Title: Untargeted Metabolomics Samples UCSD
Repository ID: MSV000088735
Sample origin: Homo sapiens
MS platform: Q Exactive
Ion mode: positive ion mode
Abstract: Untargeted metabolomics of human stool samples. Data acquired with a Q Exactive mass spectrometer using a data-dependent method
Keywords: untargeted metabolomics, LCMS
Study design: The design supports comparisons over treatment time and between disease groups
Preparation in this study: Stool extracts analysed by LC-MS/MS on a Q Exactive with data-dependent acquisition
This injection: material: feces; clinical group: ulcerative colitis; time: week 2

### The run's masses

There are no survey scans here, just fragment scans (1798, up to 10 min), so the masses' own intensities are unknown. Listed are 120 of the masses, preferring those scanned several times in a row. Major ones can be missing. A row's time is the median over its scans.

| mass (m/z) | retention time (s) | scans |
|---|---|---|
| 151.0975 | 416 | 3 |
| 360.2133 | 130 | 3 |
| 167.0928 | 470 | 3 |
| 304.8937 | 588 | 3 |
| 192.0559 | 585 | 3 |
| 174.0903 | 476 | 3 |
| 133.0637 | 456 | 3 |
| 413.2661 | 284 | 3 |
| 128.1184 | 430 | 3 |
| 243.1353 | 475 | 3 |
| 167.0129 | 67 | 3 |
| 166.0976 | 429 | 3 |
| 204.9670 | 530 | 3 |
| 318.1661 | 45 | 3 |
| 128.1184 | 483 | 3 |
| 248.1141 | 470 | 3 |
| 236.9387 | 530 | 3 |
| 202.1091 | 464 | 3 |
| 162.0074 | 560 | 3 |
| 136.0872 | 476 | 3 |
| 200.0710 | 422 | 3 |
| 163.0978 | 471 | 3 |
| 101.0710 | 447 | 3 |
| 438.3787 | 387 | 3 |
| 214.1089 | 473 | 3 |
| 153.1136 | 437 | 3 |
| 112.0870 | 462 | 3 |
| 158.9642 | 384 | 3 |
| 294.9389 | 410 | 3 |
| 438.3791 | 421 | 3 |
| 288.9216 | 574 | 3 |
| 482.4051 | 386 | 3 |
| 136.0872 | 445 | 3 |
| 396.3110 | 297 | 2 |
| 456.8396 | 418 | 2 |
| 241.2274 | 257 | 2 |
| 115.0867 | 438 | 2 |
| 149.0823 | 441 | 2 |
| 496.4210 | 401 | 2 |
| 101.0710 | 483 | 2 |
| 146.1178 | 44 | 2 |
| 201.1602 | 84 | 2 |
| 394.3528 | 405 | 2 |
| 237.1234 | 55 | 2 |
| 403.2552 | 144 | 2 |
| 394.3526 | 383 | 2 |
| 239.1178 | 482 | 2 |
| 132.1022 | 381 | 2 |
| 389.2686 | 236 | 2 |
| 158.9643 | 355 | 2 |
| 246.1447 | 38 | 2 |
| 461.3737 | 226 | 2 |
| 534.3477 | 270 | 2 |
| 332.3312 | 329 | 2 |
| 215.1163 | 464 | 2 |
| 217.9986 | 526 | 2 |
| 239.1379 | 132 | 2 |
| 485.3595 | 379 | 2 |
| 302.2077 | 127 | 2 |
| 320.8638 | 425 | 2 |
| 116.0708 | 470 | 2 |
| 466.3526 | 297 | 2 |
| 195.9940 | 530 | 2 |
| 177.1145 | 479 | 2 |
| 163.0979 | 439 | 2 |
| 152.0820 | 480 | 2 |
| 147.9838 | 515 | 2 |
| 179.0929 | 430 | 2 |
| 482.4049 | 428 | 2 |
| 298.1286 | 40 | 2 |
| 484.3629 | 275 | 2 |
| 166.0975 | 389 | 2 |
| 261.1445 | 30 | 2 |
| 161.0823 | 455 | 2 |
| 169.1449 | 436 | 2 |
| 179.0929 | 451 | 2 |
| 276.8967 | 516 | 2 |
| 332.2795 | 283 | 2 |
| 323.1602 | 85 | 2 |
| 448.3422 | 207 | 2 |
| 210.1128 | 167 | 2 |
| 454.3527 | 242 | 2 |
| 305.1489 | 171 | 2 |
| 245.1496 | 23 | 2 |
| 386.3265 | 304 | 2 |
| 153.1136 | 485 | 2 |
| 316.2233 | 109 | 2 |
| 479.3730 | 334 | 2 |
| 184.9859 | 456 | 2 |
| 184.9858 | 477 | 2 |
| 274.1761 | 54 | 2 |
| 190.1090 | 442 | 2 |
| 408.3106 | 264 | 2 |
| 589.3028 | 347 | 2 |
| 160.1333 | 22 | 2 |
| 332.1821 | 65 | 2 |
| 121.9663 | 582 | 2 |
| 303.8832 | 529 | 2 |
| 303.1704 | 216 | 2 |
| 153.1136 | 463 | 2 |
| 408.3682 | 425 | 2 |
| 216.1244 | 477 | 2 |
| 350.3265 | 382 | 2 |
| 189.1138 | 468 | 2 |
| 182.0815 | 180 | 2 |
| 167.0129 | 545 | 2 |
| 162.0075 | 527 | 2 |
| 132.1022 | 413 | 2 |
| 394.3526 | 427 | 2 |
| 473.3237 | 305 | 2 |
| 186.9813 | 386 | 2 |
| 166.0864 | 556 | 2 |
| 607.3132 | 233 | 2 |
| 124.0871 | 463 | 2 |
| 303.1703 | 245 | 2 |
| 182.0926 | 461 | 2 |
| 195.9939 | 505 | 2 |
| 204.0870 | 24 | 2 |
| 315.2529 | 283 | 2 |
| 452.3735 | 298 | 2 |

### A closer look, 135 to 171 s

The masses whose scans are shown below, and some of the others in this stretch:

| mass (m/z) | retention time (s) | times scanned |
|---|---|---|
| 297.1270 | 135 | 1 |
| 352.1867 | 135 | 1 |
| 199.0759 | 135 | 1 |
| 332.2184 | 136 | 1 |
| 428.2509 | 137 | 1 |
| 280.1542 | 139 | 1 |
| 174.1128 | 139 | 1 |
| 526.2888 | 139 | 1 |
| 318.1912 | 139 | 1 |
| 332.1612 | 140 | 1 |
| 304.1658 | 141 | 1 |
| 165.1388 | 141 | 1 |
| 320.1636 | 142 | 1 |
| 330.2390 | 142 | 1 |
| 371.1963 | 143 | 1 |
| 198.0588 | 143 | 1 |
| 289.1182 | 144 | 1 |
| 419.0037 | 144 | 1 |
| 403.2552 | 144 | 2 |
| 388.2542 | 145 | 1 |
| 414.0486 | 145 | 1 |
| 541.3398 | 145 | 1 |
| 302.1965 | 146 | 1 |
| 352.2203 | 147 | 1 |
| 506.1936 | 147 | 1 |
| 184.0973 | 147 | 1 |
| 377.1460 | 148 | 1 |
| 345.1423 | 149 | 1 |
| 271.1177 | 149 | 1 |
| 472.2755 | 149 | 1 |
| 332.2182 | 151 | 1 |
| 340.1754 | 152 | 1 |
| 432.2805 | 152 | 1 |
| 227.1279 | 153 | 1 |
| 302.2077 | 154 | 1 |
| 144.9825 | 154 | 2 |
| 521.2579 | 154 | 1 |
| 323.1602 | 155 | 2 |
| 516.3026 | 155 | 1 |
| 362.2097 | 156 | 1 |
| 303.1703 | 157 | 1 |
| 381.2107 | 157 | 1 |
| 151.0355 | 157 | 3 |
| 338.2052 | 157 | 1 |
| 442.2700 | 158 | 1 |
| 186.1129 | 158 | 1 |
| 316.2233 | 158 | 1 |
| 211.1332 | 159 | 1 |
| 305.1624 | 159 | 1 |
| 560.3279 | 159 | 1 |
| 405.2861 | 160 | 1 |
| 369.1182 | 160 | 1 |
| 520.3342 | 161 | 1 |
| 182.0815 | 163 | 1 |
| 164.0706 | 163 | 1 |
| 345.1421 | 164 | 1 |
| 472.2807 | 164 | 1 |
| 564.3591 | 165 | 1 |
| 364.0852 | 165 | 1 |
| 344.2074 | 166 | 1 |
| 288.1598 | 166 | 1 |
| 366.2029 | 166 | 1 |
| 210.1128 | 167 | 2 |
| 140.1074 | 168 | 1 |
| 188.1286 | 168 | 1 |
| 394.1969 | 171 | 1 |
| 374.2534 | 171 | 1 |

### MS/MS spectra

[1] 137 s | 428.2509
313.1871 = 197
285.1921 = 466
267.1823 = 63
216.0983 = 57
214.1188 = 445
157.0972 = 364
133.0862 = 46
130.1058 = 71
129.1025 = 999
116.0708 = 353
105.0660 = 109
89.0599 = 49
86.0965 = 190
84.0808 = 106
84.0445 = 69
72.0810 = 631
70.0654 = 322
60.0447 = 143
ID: [M+H]+ of C19H33N5O6; a weak lead is CC(C)C(NC(=O)CN)C(=O)NCC(=O)NC(C(=O)N1CCCC1C(=O)O)C(C)C or something close to it. Estimated probability 0.57. Class: Polypeptides.
Peaks:
- 313.1871 C14H25N4O4+
- 285.1921 C13H25N4O3+
- 267.1823 C13H23N4O2+
- 216.0983 C8H14N3O4+
- 214.1188 C9H16N3O3+
- 157.0972 C7H13N2O2+
- 133.0862 C6H13O3+
- 129.1025 C6H13N2O+
- 116.0708 C5H10NO2+
- 105.0660 C3H9N2O2+
- 89.0599 C4H9O2+
- 86.0965 C5H12N+
- 84.0808 C5H10N+
- 84.0445 C4H6NO+
- 72.0810 C4H10N+
- 70.0654 C4H8N+
- 60.0447 C2H6NO+

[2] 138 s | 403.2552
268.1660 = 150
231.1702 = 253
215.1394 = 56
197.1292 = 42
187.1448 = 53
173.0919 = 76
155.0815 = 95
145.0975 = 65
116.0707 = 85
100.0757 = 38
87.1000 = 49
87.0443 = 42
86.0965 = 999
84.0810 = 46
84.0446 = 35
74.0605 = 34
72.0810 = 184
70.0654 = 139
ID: Ion C18H35N4O6+, likely [M+H]+ of C18H34N4O6; structure open. Estimated probability 0.96.
Peaks:
- 268.1660 C13H22N3O3+
- 231.1702 C11H23N2O3+
- 215.1394 C10H19N2O3+
- 197.1292 C10H17N2O2+
- 187.1448 C9H19N2O2+
- 173.0919 C7H13N2O3+
- 155.0815 C7H11N2O2+
- 145.0975 C6H13N2O2+
- 116.0707 C5H10NO2+
- 87.0443 C4H7O2+
- 86.0965 C5H12N+
- 84.0810 C5H10N+
- 72.0810 C4H10N+
- 70.0654 C4H8N+

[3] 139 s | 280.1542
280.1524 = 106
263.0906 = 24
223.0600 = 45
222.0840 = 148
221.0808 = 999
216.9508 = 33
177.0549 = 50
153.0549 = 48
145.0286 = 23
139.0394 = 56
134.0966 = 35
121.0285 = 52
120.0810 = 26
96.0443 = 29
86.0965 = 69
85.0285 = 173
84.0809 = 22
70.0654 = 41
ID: Ion C15H22NO4+, likely [M]+ of C15H22NO4; structure open. Estimated probability 0.89.
Ranked candidates:
- Feruloylcholine, COc1cc(C=CC(=O)OCC[N+](C)(C)C)ccc1O as [M]+ 6%
- Phenylacetyl-carnitine, C[N+](C)(C)CC(CC(=O)[O-])OC(=O)Cc1ccccc1 as [M+H]+ 5%
- not listed 89%
Peaks:
- 280.1524 C15H22NO4+ (precursor)
- 221.0808 C12H13O4+
- 177.0549 C10H9O3+
- 153.0549 C8H9O3+
- 139.0394 C7H7O3+
- 121.0285 C7H5O2+
- 86.0965 C5H12N+
- 85.0285 C4H5O2+
- 70.0654 C4H8N+

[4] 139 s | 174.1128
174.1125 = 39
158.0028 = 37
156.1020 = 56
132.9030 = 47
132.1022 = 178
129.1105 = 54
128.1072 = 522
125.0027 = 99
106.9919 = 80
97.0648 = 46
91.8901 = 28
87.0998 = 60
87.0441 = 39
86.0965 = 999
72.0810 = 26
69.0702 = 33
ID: Ion C8H16NO3+, likely [M+H]+ of C8H15NO3; structure open. Estimated probability 0.99. Class: Carboxylic acids and derivatives.
Ranked candidates for C8H15NO3 [M+H]+:
- N-acetyl-l-leucine, CC(=O)NC(CC(C)C)C(=O)O 44%
- N-Acetyl-allo-isoleucine, CCC(C)C(NC(C)=O)C(=O)O 7%
- N-acetyl-d-norleucine, CCCCC(NC(C)=O)C(=O)O 6%
- not listed 43%
Peaks:
- 174.1125 C8H16NO3+ (precursor)
- 156.1020 C8H14NO2+
- 132.1022 C6H14NO2+
- 128.1072 C7H14NO+
- 97.0648 C6H9O+
- 86.0965 C5H12N+

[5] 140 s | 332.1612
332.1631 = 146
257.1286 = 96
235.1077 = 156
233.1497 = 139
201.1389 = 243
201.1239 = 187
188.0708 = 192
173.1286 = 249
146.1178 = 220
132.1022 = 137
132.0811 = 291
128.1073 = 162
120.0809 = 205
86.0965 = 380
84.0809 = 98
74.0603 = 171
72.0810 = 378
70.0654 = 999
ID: By mass alone: 173.1286 C8H17N2O2+, 146.1178 C7H16NO2+, 132.1022 C6H14NO2+, 132.0811 C9H10N+, 128.1073 C7H14NO+, 120.0809 C8H10N+, 86.0965 C5H12N+, 84.0809 C5H10N+, 74.0603 C3H8NO+, 72.0810 C4H10N+, 70.0654 C4H8N+. Often a marker: 120.0809 (phenylalanine immonium), 86.0965 (leucine or isoleucine immonium), 70.0654 (proline immonium); isomers are possible. Tentative formulas, best first: C17H22N3O4+ 0.21.

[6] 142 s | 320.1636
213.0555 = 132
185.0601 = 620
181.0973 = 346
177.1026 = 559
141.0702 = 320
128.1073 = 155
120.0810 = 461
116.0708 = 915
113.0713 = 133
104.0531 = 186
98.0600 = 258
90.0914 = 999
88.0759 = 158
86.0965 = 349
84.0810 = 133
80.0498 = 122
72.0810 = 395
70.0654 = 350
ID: Ion C13H26N3O4S+, likely [M+H]+ of C13H25N3O4S; structure open. This scan alone may not settle the call. Estimated probability 0.71.
Peaks:
- 185.0601 C4H13N2O4S+
- 181.0973 C9H13N2O2+
- 177.1026 C10H13N2O+
- 141.0702 C11H9+
- 128.1073 C7H14NO+
- 120.0810 C8H10N+
- 116.0708 C5H10NO2+
- 113.0713 C5H9N2O+
- 104.0531 C4H10NS+
- 98.0600 C5H8NO+
- 90.0914 C4H12NO+
- 88.0759 C4H10NO+
- 86.0965 C5H12N+
- 84.0810 C5H10N+
- 80.0498 C5H6N+
- 72.0810 C4H10N+
- 70.0654 C4H8N+

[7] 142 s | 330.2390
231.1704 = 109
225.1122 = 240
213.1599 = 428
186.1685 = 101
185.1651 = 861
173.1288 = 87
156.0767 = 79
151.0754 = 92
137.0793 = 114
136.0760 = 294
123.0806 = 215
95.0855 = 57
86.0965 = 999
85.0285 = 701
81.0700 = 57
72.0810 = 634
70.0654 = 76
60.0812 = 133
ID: Ion C16H32N3O4+, likely [M+H]+ of C16H31N3O4; structure open. Estimated probability 0.97.
Ranked candidates for C16H31N3O4 [M+H]+:
- Ile-Val-Val, CCC(C)C(N)C(=O)NC(C(=O)NC(C(=O)O)C(C)C)C(C)C 5%
- Leu-Val-Val, CC(C)CC(N)C(=O)NC(C(=O)NC(C(=O)O)C(C)C)C(C)C 5%
- not listed 90%
Peaks:
- 231.1704 C11H23N2O3+
- 213.1599 C11H21N2O2+
- 185.1651 C10H21N2O+
- 173.1288 C8H17N2O2+
- 156.0767 C6H10N3O2+
- 151.0754 C9H11O2+
- 136.0760 C8H10NO+
- 123.0806 C8H11O+
- 95.0855 C7H11+
- 86.0965 C5H12N+
- 85.0285 C4H5O2+
- 81.0700 C6H9+
- 72.0810 C4H10N+
- 70.0654 C4H8N+
- 60.0812 C3H10N+

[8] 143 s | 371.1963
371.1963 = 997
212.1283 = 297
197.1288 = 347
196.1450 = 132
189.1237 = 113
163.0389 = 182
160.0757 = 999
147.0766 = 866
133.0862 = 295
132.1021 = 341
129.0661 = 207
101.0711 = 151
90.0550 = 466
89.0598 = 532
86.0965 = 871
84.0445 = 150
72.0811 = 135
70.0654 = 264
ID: By mass alone: 147.0766 C5H11N2O3+, 133.0862 C6H13O3+, 132.1021 C6H14NO2+, 129.0661 C5H9N2O2+, 101.0711 C4H9N2O+, 90.0550 C3H8NO2+, 89.0598 C4H9O2+, 86.0965 C5H12N+, 84.0445 C4H6NO+, 72.0811 C4H10N+, 70.0654 C4H8N+. Often a marker: 133.0862 (polyethylene glycol unit), 89.0598 (polyethylene glycol unit), 86.0965 (leucine or isoleucine immonium); isomers are possible.

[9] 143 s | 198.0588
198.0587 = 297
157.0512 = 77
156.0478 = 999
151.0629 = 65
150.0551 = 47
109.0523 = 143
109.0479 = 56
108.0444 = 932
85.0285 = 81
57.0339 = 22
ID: Ion formula C9H12NO2S+; adduct and structure open. Estimated probability 1.00.
Peaks:
- 198.0587 C9H12NO2S+ (precursor)
- 156.0478 C7H10NOS+
- 150.0551 C8H8NO2+
- 109.0523 C6H7NO+•
- 108.0444 C6H6NO+
- 85.0285 C4H5O2+

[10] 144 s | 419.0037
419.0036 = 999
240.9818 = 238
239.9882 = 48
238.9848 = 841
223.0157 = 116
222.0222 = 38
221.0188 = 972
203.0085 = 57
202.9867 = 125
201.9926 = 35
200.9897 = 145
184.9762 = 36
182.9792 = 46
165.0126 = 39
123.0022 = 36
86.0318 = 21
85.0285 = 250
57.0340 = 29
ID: C12H19Cl3O8, [M+Na]+: Sucralose or an isomer (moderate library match). OCC1OC(OC2(CCl)OC(CCl)C(O)C2O)C(O)C(O)C1Cl. Belongs to Organooxygen compounds.
Peaks:
- 419.0036 C12H19Cl3NaO8+ (precursor)
- 238.9848 C6H10Cl2NaO4+
- 221.0188 C6H11ClNaO5+
- 203.0085 C6H9ClNaO4+
- 85.0285 C4H5O2+

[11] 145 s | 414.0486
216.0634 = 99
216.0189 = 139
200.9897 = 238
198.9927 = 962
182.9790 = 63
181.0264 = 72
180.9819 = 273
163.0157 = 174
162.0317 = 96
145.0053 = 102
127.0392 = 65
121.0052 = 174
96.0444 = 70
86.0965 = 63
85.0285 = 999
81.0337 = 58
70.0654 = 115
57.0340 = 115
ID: Comes out with scan 10, and together they fit one molecule, C12H19Cl3O8, as [M+Na]+ there and [M+NH4]+ here. So this ion is probably C12H23Cl3NO8+.
Peaks:
- 216.0634 C6H15ClNO5+
- 216.0189 C6H12Cl2NO3+
- 198.9927 C6H9Cl2O3+
- 181.0264 C6H10ClO4+
- 180.9819 C6H7Cl2O2+
- 163.0157 C6H8ClO3+
- 162.0317 C6H9ClNO2+
- 145.0053 C6H6ClO2+
- 127.0392 C6H7O3+
- 121.0052 C4H6ClO2+
- 85.0285 C4H5O2+
- 81.0337 C5H5O+
- 57.0340 C3H5O+

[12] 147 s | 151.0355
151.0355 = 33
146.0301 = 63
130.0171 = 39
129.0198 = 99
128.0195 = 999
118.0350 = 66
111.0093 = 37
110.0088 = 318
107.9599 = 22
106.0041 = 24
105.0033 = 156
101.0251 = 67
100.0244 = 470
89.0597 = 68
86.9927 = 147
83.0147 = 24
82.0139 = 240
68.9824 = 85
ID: Reads as magnesium adduct ion (MgC5H7N2O2+). Estimated probability 0.79.

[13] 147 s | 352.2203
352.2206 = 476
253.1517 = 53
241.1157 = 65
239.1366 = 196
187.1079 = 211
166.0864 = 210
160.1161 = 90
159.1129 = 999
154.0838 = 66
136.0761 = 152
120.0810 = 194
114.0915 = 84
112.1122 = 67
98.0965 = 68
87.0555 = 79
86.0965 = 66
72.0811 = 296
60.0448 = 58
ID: Appears at about the same time as scan 7, and the two masses fit one molecule, C16H31N3O4, as [M+H]+ there and [M+Na]+ here. So this ion is probably C16H31N3NaO4+.
Peaks:
- 352.2206 C16H31N3NaO4+ (precursor)
- 253.1517 C11H22N2NaO3+
- 241.1157 C9H18N2NaO4+
- 239.1366 C10H20N2NaO3+
- 187.1079 C8H15N2O3+
- 166.0864 C9H12NO2+
- 159.1129 C7H15N2O2+
- 154.0838 C6H13NNaO2+
- 136.0761 C8H10NO+
- 120.0810 C8H10N+
- 114.0915 C6H12NO+
- 112.1122 C7H14N+
- 98.0965 C6H12N+
- 87.0555 C3H7N2O+
- 86.0965 C5H12N+
- 72.0811 C4H10N+
- 60.0448 C2H6NO+

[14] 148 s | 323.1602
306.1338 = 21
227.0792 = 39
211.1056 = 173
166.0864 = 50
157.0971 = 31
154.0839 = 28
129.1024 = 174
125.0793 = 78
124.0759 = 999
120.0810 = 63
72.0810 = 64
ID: Tentative composition C16H23N2O5+. This scan alone may not settle the call. Estimated probability 0.79.
Peaks:
- 166.0864 C9H12NO2+
- 129.1024 C6H13N2O+
- 124.0759 C7H10NO+
- 120.0810 C8H10N+
- 72.0810 C4H10N+

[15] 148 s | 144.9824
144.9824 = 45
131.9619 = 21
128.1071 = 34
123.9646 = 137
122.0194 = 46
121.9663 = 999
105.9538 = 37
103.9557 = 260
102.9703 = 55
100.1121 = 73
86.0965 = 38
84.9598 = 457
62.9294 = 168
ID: Likely inorganic or metal-containing ion. Estimated probability 0.80.

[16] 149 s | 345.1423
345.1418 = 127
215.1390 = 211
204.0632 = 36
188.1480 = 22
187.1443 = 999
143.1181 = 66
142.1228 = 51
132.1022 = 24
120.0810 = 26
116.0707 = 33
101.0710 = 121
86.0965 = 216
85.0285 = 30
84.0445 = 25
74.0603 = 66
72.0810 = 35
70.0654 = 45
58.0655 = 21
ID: Ion C16H22N2NaO5+, likely [M+Na]+ of C16H22N2O5; structure open. This ion alone may not settle the call. Estimated probability 0.71.
Peaks:
- 345.1418 C16H22N2NaO5+ (precursor)
- 215.1390 C10H19N2O3+
- 187.1443 C9H19N2O2+
- 143.1181 C7H15N2O+
- 142.1228 C8H16NO+
- 101.0710 C4H9N2O+
- 86.0965 C5H12N+
- 74.0603 C3H8NO+
- 70.0654 C4H8N+

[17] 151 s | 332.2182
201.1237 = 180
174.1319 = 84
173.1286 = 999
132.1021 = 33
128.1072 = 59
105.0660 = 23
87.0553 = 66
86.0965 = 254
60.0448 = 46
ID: Ion C15H30N3O5+, likely [M+H]+ of C15H29N3O5; structure open. Estimated probability 1.00. Class: Carboxylic acids and derivatives.
Ranked candidates for C15H29N3O5 [M+H]+:
- Ser-Ile-Ile, CCC(C)C(NC(=O)C(NC(=O)C(N)CO)C(C)CC)C(=O)O 16%
- Ser-Ile-Leu, CCC(C)C(NC(=O)C(N)CO)C(=O)NC(CC(C)C)C(=O)O 10%
- Ser-Leu-Leu, CC(C)CC(NC(=O)C(CC(C)C)NC(=O)C(N)CO)C(=O)O 4%
- Ser-Leu-Ile, CCC(C)C(NC(=O)C(CC(C)C)NC(=O)C(N)CO)C(=O)O 4%
- not listed 66%
Peaks:
- 201.1237 C9H17N2O3+
- 173.1286 C8H17N2O2+
- 128.1072 C7H14NO+
- 87.0553 C3H7N2O+
- 86.0965 C5H12N+
- 60.0448 C2H6NO+

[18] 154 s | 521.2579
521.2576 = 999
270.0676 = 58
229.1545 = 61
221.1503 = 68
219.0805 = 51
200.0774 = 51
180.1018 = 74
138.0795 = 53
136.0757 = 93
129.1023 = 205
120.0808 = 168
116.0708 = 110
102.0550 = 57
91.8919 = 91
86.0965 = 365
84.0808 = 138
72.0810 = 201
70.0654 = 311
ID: By mass alone: 136.0757 C8H10NO+, 129.1023 C6H13N2O+, 120.0808 C8H10N+, 116.0708 C5H10NO2+, 102.0550 C4H8NO2+, 86.0965 C5H12N+, 84.0808 C5H10N+, 72.0810 C4H10N+, 70.0654 C4H8N+. Often a marker: 136.0757 (tyrosine immonium), 120.0808 (phenylalanine immonium), 86.0965 (leucine or isoleucine immonium); isomers are possible.

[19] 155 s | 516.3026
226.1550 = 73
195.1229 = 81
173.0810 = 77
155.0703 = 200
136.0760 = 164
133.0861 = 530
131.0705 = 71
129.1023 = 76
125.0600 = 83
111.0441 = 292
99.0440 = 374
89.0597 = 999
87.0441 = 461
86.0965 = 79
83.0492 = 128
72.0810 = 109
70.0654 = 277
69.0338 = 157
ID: Tentative composition C22H46NO12+. Estimated probability 0.69.
Peaks:
- 195.1229 C8H19O5+
- 173.0810 C8H13O4+
- 155.0703 C8H11O3+
- 133.0861 C6H13O3+
- 131.0705 C6H11O3+
- 125.0600 C7H9O2+
- 111.0441 C6H7O2+
- 99.0440 C5H7O2+
- 89.0597 C4H9O2+
- 87.0441 C4H7O2+
- 83.0492 C5H7O+
- 69.0338 C4H5O+

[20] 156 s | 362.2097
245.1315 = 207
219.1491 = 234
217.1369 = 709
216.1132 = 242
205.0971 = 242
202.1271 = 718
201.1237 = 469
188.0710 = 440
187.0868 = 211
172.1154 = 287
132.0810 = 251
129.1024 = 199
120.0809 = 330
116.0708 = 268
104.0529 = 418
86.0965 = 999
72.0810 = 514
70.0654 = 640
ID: Ion C16H32N3O4S+, likely [M+H]+ of C16H31N3O4S; structure open. Estimated probability 0.83.
Ranked candidates for C16H31N3O4S [M+H]+:
- Met-Ile-Val, CCC(C)C(NC(=O)C(N)CCSC)C(=O)NC(C(=O)O)C(C)C 11%
- Met-Leu-Val, CSCCC(N)C(=O)NC(CC(C)C)C(=O)NC(C(=O)O)C(C)C 9%
- not listed 80%
Peaks:
- 245.1315 C11H21N2O2S+
- 219.1491 C13H19N2O+
- 217.1369 C10H21N2OS+
- 202.1271 C10H20NOS+
- 201.1237 C9H17N2O3+
- 188.0710 C11H10NO2+
- 187.0868 C11H11N2O+
- 172.1154 C9H18NS+
- 132.0810 C9H10N+
- 129.1024 C6H13N2O+
- 120.0809 C8H10N+
- 116.0708 C5H10NO2+
- 104.0529 C4H10NS+
- 86.0965 C5H12N+
- 72.0810 C4H10N+
- 70.0654 C4H8N+

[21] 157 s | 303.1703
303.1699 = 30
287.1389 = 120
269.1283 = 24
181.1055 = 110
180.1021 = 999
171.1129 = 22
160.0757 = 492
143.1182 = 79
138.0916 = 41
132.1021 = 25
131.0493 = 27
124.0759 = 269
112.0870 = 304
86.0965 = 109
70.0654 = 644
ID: Tentative composition C17H23N2O3+. Estimated probability 0.70.
Peaks:
- 303.1699 C17H23N2O3+ (precursor)
- 287.1389 C16H19N2O3+
- 180.1021 C10H14NO2+
- 160.0757 C10H10NO+
- 143.1182 C7H15N2O+
- 138.0916 C8H12NO+
- 124.0759 C7H10NO+
- 86.0965 C5H12N+
- 70.0654 C4H8N+

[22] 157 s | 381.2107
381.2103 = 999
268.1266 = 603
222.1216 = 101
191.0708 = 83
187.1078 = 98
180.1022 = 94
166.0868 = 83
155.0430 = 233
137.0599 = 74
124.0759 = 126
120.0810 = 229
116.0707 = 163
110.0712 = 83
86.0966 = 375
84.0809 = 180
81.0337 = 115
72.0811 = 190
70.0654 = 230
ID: Ion C16H30N4NaO5+, likely [M+Na]+ of C16H30N4O5; structure open. Estimated probability 0.87.
Peaks:
- 381.2103 C16H30N4NaO5+ (precursor)
- 268.1266 C10H19N3NaO4+
- 222.1216 C9H17N3NaO2+
- 191.0708 C11H11O3+
- 187.1078 C8H15N2O3+
- 180.1022 C10H14NO2+
- 166.0868 C9H12NO2+
- 155.0430 C4H8N2NaO3+
- 137.0599 C8H9O2+
- 124.0759 C7H10NO+
- 120.0810 C8H10N+
- 116.0707 C5H10NO2+
- 110.0712 C5H8N3+
- 86.0966 C5H12N+
- 84.0809 C5H10N+
- 81.0337 C5H5O+
- 72.0811 C4H10N+
- 70.0654 C4H8N+

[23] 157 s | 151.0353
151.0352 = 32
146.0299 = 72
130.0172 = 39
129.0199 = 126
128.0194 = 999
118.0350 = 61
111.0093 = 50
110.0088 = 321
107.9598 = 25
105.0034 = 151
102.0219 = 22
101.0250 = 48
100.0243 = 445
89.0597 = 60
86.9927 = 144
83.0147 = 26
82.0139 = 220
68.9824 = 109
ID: Reads as magnesium adduct ion (MgC5H7N2O2+). Estimated probability 0.79.

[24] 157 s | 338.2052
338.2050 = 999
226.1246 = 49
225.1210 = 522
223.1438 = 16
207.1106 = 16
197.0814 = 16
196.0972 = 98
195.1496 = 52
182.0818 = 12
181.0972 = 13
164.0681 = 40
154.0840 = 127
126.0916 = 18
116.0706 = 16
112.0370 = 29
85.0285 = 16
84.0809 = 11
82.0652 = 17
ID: Ion C15H29N3NaO4+, likely [M+Na]+ of C15H29N3O4; structure open. Estimated probability 0.93.
Peaks:
- 338.2050 C15H29N3NaO4+ (precursor)
- 225.1210 C9H18N2NaO3+
- 196.0972 C10H14NO3+
- 195.1496 C11H19N2O+
- 164.0681 C7H11NNaO2+
- 154.0840 C6H13NNaO2+
- 112.0370 C3H7NNaO2+

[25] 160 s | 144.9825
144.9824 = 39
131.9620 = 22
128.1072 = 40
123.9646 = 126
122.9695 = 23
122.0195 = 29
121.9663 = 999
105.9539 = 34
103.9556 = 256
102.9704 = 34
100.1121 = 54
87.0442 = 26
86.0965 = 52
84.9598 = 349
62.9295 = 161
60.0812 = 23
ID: Likely inorganic or metal-containing ion. Estimated probability 0.80.

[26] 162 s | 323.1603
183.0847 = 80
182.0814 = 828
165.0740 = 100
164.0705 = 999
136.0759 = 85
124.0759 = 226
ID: Tentative composition C16H23N2O5+. Estimated probability 0.51.
Peaks:
- 182.0814 C9H12NO3+
- 164.0705 C9H10NO2+
- 136.0759 C8H10NO+
- 124.0759 C7H10NO+

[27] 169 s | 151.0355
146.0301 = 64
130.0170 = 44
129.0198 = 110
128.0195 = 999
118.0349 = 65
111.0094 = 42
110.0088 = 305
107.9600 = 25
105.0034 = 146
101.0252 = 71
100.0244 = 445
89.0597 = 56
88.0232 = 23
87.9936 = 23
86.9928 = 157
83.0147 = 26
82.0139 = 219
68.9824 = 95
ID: Reads as magnesium adduct ion (MgC5H7N2O2+). Estimated probability 0.79.

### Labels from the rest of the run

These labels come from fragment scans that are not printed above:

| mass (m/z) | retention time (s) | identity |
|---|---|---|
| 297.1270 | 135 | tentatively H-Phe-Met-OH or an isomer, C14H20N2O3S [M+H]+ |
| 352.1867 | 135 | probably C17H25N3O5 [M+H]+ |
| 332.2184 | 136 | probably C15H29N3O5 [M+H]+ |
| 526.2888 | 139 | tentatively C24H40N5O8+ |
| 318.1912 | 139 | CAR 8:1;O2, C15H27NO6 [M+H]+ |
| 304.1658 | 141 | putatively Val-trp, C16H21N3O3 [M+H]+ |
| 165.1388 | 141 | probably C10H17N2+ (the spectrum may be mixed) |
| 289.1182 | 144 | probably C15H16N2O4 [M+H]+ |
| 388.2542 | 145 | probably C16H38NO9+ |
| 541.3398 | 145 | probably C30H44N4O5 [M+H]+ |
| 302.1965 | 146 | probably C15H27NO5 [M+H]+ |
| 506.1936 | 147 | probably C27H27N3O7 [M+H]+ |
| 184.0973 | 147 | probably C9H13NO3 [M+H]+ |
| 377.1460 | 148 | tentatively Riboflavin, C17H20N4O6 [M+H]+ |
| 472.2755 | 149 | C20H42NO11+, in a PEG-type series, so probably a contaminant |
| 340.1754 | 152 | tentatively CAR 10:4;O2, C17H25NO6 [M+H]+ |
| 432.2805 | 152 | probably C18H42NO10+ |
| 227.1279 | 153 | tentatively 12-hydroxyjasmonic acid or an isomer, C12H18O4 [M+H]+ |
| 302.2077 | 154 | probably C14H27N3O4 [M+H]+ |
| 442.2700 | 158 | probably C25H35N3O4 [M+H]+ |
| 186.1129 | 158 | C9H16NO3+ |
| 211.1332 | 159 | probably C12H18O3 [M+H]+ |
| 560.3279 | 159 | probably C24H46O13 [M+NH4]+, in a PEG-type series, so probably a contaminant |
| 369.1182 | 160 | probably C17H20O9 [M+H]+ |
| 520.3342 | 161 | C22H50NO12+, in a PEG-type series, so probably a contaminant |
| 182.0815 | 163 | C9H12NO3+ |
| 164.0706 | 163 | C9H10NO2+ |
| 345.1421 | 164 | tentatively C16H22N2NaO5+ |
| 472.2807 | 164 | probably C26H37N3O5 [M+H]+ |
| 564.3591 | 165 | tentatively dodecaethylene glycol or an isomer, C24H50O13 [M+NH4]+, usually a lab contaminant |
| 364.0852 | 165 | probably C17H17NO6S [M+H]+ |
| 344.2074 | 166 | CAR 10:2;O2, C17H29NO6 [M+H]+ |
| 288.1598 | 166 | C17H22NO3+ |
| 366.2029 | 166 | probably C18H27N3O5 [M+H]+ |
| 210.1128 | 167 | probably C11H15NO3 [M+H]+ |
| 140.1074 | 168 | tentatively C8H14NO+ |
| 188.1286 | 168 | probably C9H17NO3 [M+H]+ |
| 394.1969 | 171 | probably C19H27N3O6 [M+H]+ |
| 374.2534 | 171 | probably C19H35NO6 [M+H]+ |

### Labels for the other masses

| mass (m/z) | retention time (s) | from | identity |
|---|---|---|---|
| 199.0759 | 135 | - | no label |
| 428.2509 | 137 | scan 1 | tentatively CC(C)C(NC(=O)CN)C(=O)NCC(=O)NC(C(=O)N1CCCC1C(=O)O)C(C)C or an isomer, C19H33N5O6 [M+H]+ |
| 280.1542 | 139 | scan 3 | probably C15H22NO4 [M]+ |
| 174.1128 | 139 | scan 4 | probably C8H15NO3 [M+H]+ |
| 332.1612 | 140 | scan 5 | no label |
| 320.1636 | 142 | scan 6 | probably C13H25N3O4S [M+H]+ |
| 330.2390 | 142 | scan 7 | probably C16H31N3O4 [M+H]+ |
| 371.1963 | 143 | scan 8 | no label |
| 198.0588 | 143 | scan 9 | C9H12NO2S+ |
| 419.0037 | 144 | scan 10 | tentatively Sucralose or an isomer, C12H19Cl3O8 [M+Na]+ |
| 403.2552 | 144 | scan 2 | probably C18H34N4O6 [M+H]+ |
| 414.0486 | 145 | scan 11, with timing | probably [M+NH4]+ of the molecule that gives 419.0037 (tentatively Sucralose or an isomer) |
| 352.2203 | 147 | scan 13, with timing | probably [M+Na]+ of the molecule that gives 330.2390 (C16H31N3O4) |
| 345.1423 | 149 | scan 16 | probably C16H22N2O5 [M+Na]+ |
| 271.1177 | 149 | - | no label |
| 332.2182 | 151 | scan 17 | probably C15H29N3O5 [M+H]+ |
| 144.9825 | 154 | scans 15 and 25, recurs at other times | probably an inorganic or metal-containing ion (perhaps background, or a peak's tail) |
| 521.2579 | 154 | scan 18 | no label |
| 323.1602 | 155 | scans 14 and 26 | tentatively C16H23N2O5+ |
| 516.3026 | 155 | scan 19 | tentatively C22H46NO12+, in a PEG-type series, so probably a contaminant |
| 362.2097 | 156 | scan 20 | probably C16H31N3O4S [M+H]+ |
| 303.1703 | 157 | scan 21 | tentatively C17H23N2O3+ |
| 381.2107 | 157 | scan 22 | probably C16H30N4O5 [M+Na]+ |
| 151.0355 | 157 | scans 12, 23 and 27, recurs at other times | probably a magnesium adduct ion (perhaps background, or a peak's tail) |
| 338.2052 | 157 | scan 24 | probably C15H29N3O4 [M+Na]+ |
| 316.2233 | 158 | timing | probably [M+H]+ of the molecule that gives 338.2052 (C15H29N3O4) |
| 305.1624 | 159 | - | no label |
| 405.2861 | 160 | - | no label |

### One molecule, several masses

- At 142 s, 2 masses probably come from one molecule, C16H31N3O4: 330.2390 [M+H]+ and 352.2203 [M+Na]+.
- At 144 s, 2 masses probably come from one molecule, tentatively Sucralose or an isomer (C12H19Cl3O8): 419.0037 [M+Na]+ and 414.0486 [M+NH4]+.
- At 157 s, 2 masses probably come from one molecule, C15H29N3O4: 338.2052 [M+Na]+ and 316.2233 [M+H]+.